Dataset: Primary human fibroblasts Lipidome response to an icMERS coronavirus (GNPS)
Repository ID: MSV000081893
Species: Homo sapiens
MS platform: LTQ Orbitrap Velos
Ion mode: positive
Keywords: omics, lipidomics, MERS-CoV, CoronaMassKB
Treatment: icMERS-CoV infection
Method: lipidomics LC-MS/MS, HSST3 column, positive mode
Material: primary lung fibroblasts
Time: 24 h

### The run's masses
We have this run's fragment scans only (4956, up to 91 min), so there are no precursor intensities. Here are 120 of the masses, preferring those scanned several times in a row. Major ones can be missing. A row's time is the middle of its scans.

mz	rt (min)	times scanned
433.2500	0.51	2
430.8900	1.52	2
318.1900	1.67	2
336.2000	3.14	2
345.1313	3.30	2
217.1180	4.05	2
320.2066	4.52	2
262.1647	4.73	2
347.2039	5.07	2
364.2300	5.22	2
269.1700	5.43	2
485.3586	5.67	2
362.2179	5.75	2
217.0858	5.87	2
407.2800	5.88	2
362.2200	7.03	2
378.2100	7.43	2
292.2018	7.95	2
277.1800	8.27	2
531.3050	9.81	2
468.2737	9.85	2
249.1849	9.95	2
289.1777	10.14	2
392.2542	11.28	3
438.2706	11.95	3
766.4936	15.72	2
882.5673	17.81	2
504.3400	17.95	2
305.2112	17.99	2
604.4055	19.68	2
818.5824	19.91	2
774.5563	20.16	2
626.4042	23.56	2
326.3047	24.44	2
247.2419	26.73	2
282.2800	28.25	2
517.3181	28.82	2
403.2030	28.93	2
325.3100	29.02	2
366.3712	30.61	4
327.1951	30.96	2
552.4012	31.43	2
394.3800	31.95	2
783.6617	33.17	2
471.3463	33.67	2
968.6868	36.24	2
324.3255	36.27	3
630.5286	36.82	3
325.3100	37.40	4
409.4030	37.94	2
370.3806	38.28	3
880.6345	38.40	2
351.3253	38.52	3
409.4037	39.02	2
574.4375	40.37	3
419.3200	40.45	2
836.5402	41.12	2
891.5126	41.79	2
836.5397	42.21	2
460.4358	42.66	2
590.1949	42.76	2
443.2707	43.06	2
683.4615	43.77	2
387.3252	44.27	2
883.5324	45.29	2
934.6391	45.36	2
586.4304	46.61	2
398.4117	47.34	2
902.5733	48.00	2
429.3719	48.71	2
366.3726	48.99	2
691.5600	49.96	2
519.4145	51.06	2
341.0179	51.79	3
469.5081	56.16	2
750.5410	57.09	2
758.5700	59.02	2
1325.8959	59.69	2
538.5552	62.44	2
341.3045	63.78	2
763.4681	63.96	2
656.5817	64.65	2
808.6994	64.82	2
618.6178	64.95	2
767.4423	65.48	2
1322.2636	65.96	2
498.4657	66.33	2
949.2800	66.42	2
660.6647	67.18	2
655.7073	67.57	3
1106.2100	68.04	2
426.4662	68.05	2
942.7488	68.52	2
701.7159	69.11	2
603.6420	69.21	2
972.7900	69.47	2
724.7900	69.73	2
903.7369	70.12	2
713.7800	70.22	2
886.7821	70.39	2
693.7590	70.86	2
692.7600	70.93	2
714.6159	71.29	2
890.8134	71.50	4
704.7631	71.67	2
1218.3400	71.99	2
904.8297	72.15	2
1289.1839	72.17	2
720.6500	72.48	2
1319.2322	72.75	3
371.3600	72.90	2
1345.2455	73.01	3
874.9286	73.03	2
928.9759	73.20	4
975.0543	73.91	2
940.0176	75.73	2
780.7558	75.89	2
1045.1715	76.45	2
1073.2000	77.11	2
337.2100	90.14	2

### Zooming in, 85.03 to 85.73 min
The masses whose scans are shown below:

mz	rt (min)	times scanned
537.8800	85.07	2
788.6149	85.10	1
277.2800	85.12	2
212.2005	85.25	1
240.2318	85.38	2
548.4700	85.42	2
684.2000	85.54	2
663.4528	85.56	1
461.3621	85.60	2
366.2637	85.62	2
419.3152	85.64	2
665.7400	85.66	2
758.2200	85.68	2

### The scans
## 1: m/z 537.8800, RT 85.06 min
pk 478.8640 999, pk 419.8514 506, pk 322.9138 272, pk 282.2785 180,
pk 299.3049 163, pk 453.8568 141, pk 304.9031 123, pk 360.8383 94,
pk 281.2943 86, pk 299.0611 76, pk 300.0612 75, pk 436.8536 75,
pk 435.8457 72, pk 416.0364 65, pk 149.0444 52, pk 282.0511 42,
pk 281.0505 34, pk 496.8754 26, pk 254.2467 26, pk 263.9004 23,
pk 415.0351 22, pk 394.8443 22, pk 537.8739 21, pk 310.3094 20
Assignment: Reads as inorganic or metal-containing ion.

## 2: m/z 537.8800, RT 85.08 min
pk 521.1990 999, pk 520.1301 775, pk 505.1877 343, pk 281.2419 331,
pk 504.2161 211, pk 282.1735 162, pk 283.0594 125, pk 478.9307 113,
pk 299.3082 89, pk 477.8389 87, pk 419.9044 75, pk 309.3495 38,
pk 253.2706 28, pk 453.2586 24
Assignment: Reads as inorganic or metal-containing ion. This scan alone may not settle the call.

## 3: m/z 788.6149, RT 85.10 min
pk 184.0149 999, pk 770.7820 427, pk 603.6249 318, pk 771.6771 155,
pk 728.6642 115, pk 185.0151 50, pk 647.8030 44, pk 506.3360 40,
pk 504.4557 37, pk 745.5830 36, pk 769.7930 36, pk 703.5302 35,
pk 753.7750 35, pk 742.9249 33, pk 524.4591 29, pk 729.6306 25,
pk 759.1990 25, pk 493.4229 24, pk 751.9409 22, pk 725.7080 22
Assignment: Tentatively the lipid PC 36:1 (C44H86NO8P, [M+H]+).

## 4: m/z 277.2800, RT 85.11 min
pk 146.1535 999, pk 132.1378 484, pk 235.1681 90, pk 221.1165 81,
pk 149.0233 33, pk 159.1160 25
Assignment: No confident formula. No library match.

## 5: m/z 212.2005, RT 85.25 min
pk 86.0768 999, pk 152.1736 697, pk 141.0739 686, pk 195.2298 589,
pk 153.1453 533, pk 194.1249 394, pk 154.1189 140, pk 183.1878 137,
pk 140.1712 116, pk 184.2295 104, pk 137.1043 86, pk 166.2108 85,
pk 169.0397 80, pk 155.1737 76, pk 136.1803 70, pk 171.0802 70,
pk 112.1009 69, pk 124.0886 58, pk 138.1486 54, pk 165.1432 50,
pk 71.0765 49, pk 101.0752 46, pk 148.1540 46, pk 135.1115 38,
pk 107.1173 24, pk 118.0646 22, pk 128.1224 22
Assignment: Ion formula probably C13H26NO+. Some main peaks are unassigned, so the spectrum may be mixed.

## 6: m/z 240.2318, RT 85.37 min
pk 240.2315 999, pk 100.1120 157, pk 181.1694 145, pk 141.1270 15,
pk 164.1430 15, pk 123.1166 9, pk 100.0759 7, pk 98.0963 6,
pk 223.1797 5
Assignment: Ion formula probably C15H30NO+.
Assigned peaks:
- 100.0759: C5H10NO+
- 100.1120: C6H14N+
- 123.1166: C9H15+
- 141.1270: C9H17O+ loss of C6H13N
- 240.2315: precursor

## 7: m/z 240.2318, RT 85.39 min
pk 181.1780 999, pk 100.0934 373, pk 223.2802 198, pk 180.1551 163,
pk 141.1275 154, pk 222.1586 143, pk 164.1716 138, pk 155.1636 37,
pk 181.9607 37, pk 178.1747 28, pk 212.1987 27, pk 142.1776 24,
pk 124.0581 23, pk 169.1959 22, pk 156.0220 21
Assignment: Ion formula probably C15H30NO+. This scan alone may not settle the call. Some main peaks are unassigned, so the spectrum may be mixed.

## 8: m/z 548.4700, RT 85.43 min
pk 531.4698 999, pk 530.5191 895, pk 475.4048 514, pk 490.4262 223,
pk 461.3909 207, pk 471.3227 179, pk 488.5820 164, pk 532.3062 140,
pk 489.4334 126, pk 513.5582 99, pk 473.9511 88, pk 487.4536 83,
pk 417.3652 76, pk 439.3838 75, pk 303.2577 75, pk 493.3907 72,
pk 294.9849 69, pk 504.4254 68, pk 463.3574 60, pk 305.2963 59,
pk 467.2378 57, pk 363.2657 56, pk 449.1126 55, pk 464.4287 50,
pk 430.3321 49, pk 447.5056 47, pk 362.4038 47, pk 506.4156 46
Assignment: Ion formula probably C34H62NO4+. This scan alone may not settle the call.

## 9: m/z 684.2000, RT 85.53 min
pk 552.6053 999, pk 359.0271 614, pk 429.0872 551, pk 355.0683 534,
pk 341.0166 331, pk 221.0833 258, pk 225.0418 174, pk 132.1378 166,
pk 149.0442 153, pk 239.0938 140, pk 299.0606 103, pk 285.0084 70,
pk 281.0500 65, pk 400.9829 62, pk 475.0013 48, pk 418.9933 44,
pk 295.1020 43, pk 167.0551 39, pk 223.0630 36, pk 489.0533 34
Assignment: Reads as siloxane background ion.

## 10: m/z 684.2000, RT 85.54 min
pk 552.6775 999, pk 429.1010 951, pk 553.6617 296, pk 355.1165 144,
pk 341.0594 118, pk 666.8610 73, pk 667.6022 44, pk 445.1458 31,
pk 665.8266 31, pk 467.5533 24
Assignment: Reads as siloxane background ion. This scan alone may not settle the call.

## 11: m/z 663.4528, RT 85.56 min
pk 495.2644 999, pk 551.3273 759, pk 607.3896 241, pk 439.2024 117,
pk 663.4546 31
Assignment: Likely Tris(2,4-di-tert-butylphenyl)phosphate, CC(C)(C)c1ccc(OP(=O)(Oc2ccc(C(C)(C)C)cc2C(C)(C)C)Oc2ccc(C(C)(C)C)cc2C(C)(C)C)c(C(C)(C)C)c1 or a close isomer (C42H63O4P, [M+H]+). Class: Organic phosphoric acids and derivatives.
Possible structures for C42H63O4P [M+H]+ (probability):
- 49% Tris(2,4-di-tert-butylphenyl)phosphate, CC(C)(C)c1ccc(OP(=O)(Oc2ccc(C(C)(C)C)cc2C(C)(C)C)Oc2ccc(C(C)(C)C)cc2C(C)(C)C)c(C(C)(C)C)c1
- 4% tris(3,5-ditert-butylphenyl) phosphate, CC(C)(C)c1cc(OP(=O)(Oc2cc(C(C)(C)C)cc(C(C)(C)C)c2)Oc2cc(C(C)(C)C)cc(C(C)(C)C)c2)cc(C(C)(C)C)c1
- 47% something else
Assigned peaks:
- 439.2024: C26H32O4P+
- 495.2644: C30H40O4P+
- 551.3273: C34H48O4P+
- 607.3896: C38H56O4P+ loss of C4H8
- 663.4546: precursor

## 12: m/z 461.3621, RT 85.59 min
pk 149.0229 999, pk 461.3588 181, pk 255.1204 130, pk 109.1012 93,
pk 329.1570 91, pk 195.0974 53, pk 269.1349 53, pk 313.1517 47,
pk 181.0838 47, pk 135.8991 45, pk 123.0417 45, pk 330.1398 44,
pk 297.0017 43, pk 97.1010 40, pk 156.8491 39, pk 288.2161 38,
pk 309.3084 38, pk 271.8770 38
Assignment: Ion C29H49O4+, likely [M+H]+ of C29H48O4; structure open. Class: Benzene and substituted derivatives. This scan alone may not settle the call.
Possible structures for C29H48O4 [M+H]+ (probability):
- 22% 1-O-decyl 2-O-undecyl benzene-1,2-dicarboxylate, CCCCCCCCCCCOC(=O)c1ccccc1C(=O)OCCCCCCCCCC
- 4% CCCCCCCCCCCCCCOC(=O)c1ccccc1C(=O)OC(C(C)C)C(C)C
- 3% 2-O-heptan-2-yl 1-O-tetradecyl benzene-1,2-dicarboxylate, CCCCCCCCCCCCCCOC(=O)c1ccccc1C(=O)OC(C)CCCCC
- 3% 1-O-decyl 2-O-(9-methyldecyl) benzene-1,2-dicarboxylate, CCCCCCCCCCOC(=O)c1ccccc1C(=O)OCCCCCCCCC(C)C
- 68% something else
Assigned peaks:
- 97.1010: C7H13+
- 109.1012: C8H13+
- 149.0229: C8H5O3+
- 461.3588: precursor

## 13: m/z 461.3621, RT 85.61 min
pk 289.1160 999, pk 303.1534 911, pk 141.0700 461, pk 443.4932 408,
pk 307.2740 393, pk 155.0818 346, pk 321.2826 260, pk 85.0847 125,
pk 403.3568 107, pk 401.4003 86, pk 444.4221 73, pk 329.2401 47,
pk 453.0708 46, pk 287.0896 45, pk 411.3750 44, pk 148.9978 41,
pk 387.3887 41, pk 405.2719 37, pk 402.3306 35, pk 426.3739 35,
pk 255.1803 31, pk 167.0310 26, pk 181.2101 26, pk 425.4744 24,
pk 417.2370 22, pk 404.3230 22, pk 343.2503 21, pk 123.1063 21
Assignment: Ion formula probably C29H49O4+. This scan alone may not settle the call. Some main peaks are unassigned, so the spectrum may be mixed.

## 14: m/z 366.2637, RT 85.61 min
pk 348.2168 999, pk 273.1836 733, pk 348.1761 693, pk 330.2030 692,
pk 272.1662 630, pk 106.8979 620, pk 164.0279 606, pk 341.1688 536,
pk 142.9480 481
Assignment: Ion formula probably C21H36NO4+. This scan alone may not settle the call.

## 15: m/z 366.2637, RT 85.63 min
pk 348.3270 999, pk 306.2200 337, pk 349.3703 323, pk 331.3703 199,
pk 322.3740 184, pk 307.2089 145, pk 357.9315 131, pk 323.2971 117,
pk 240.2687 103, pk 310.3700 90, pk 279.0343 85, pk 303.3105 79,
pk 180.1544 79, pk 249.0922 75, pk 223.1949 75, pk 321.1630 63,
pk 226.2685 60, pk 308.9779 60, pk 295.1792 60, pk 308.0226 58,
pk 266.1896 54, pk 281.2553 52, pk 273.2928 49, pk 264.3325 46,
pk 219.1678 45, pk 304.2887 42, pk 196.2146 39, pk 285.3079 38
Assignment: Ion formula probably C21H36NO4+. This scan alone may not settle the call.

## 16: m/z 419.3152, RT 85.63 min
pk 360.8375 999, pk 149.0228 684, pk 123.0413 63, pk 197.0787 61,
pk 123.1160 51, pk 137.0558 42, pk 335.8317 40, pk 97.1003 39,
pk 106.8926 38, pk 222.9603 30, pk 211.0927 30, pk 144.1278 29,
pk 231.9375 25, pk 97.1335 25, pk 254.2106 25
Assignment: Ion C26H43O4+, likely [M+H]+ of C26H42O4; structure open.

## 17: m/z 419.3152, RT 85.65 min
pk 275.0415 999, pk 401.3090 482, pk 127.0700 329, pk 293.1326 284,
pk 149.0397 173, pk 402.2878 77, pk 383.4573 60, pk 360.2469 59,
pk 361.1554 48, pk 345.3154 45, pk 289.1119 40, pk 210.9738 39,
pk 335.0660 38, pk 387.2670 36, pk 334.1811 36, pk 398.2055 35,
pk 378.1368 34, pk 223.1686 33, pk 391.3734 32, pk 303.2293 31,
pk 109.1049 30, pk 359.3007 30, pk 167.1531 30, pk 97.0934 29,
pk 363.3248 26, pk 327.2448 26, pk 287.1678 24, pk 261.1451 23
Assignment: Ion formula probably C26H43O4+. Some main peaks are unassigned, so the spectrum may be mixed.

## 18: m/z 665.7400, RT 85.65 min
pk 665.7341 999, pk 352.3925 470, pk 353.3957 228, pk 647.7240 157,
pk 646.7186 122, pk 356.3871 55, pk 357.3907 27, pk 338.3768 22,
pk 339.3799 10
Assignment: Reads as inorganic or metal-containing ion. This scan alone may not settle the call.

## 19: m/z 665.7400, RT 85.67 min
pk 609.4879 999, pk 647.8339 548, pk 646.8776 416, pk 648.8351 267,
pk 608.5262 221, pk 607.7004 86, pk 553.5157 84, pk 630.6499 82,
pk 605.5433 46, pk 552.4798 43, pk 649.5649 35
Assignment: Reads as inorganic or metal-containing ion.

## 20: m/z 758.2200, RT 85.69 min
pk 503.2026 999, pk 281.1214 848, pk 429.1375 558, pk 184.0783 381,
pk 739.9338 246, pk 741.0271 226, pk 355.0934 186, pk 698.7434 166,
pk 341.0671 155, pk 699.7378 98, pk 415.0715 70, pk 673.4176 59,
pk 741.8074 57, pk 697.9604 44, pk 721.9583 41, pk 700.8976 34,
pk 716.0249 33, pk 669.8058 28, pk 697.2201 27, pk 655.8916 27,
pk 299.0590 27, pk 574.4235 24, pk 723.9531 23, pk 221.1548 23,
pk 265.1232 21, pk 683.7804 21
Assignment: Reads as siloxane background ion. This scan alone may not settle the call.

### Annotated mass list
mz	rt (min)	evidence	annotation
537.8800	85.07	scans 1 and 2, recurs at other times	probably an inorganic or metal-containing ion (perhaps background, or a peak's tail)
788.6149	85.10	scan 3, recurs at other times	tentatively PC 36:1, C44H86NO8P [M+H]+ (perhaps background, or a peak's tail)
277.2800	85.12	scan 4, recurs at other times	unknown (perhaps background, or a peak's tail)
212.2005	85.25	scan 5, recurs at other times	tentatively C13H26NO+ (the spectrum may be mixed) (perhaps background, or a peak's tail)
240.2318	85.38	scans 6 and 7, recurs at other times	tentatively C15H30NO+ (perhaps background, or a peak's tail)
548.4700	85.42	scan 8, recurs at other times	tentatively C34H62NO4+ (perhaps background, or a peak's tail)
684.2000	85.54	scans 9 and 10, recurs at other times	probably a siloxane background ion (perhaps background, or a peak's tail)
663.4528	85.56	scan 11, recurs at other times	likely Tris(2,4-di-tert-butylphenyl)phosphate or an isomer, C42H63O4P [M+H]+, usually a lab contaminant (perhaps background, or a peak's tail)
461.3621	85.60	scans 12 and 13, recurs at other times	probably C29H48O4 [M+H]+ (perhaps background, or a peak's tail)
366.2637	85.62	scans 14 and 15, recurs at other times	tentatively C21H36NO4+ (perhaps background, or a peak's tail)
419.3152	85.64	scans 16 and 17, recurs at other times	probably C26H42O4 [M+H]+ (perhaps background, or a peak's tail)
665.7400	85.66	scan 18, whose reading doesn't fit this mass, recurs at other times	unknown (perhaps background, or a peak's tail)
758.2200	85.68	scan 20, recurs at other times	probably a siloxane background ion (perhaps background, or a peak's tail)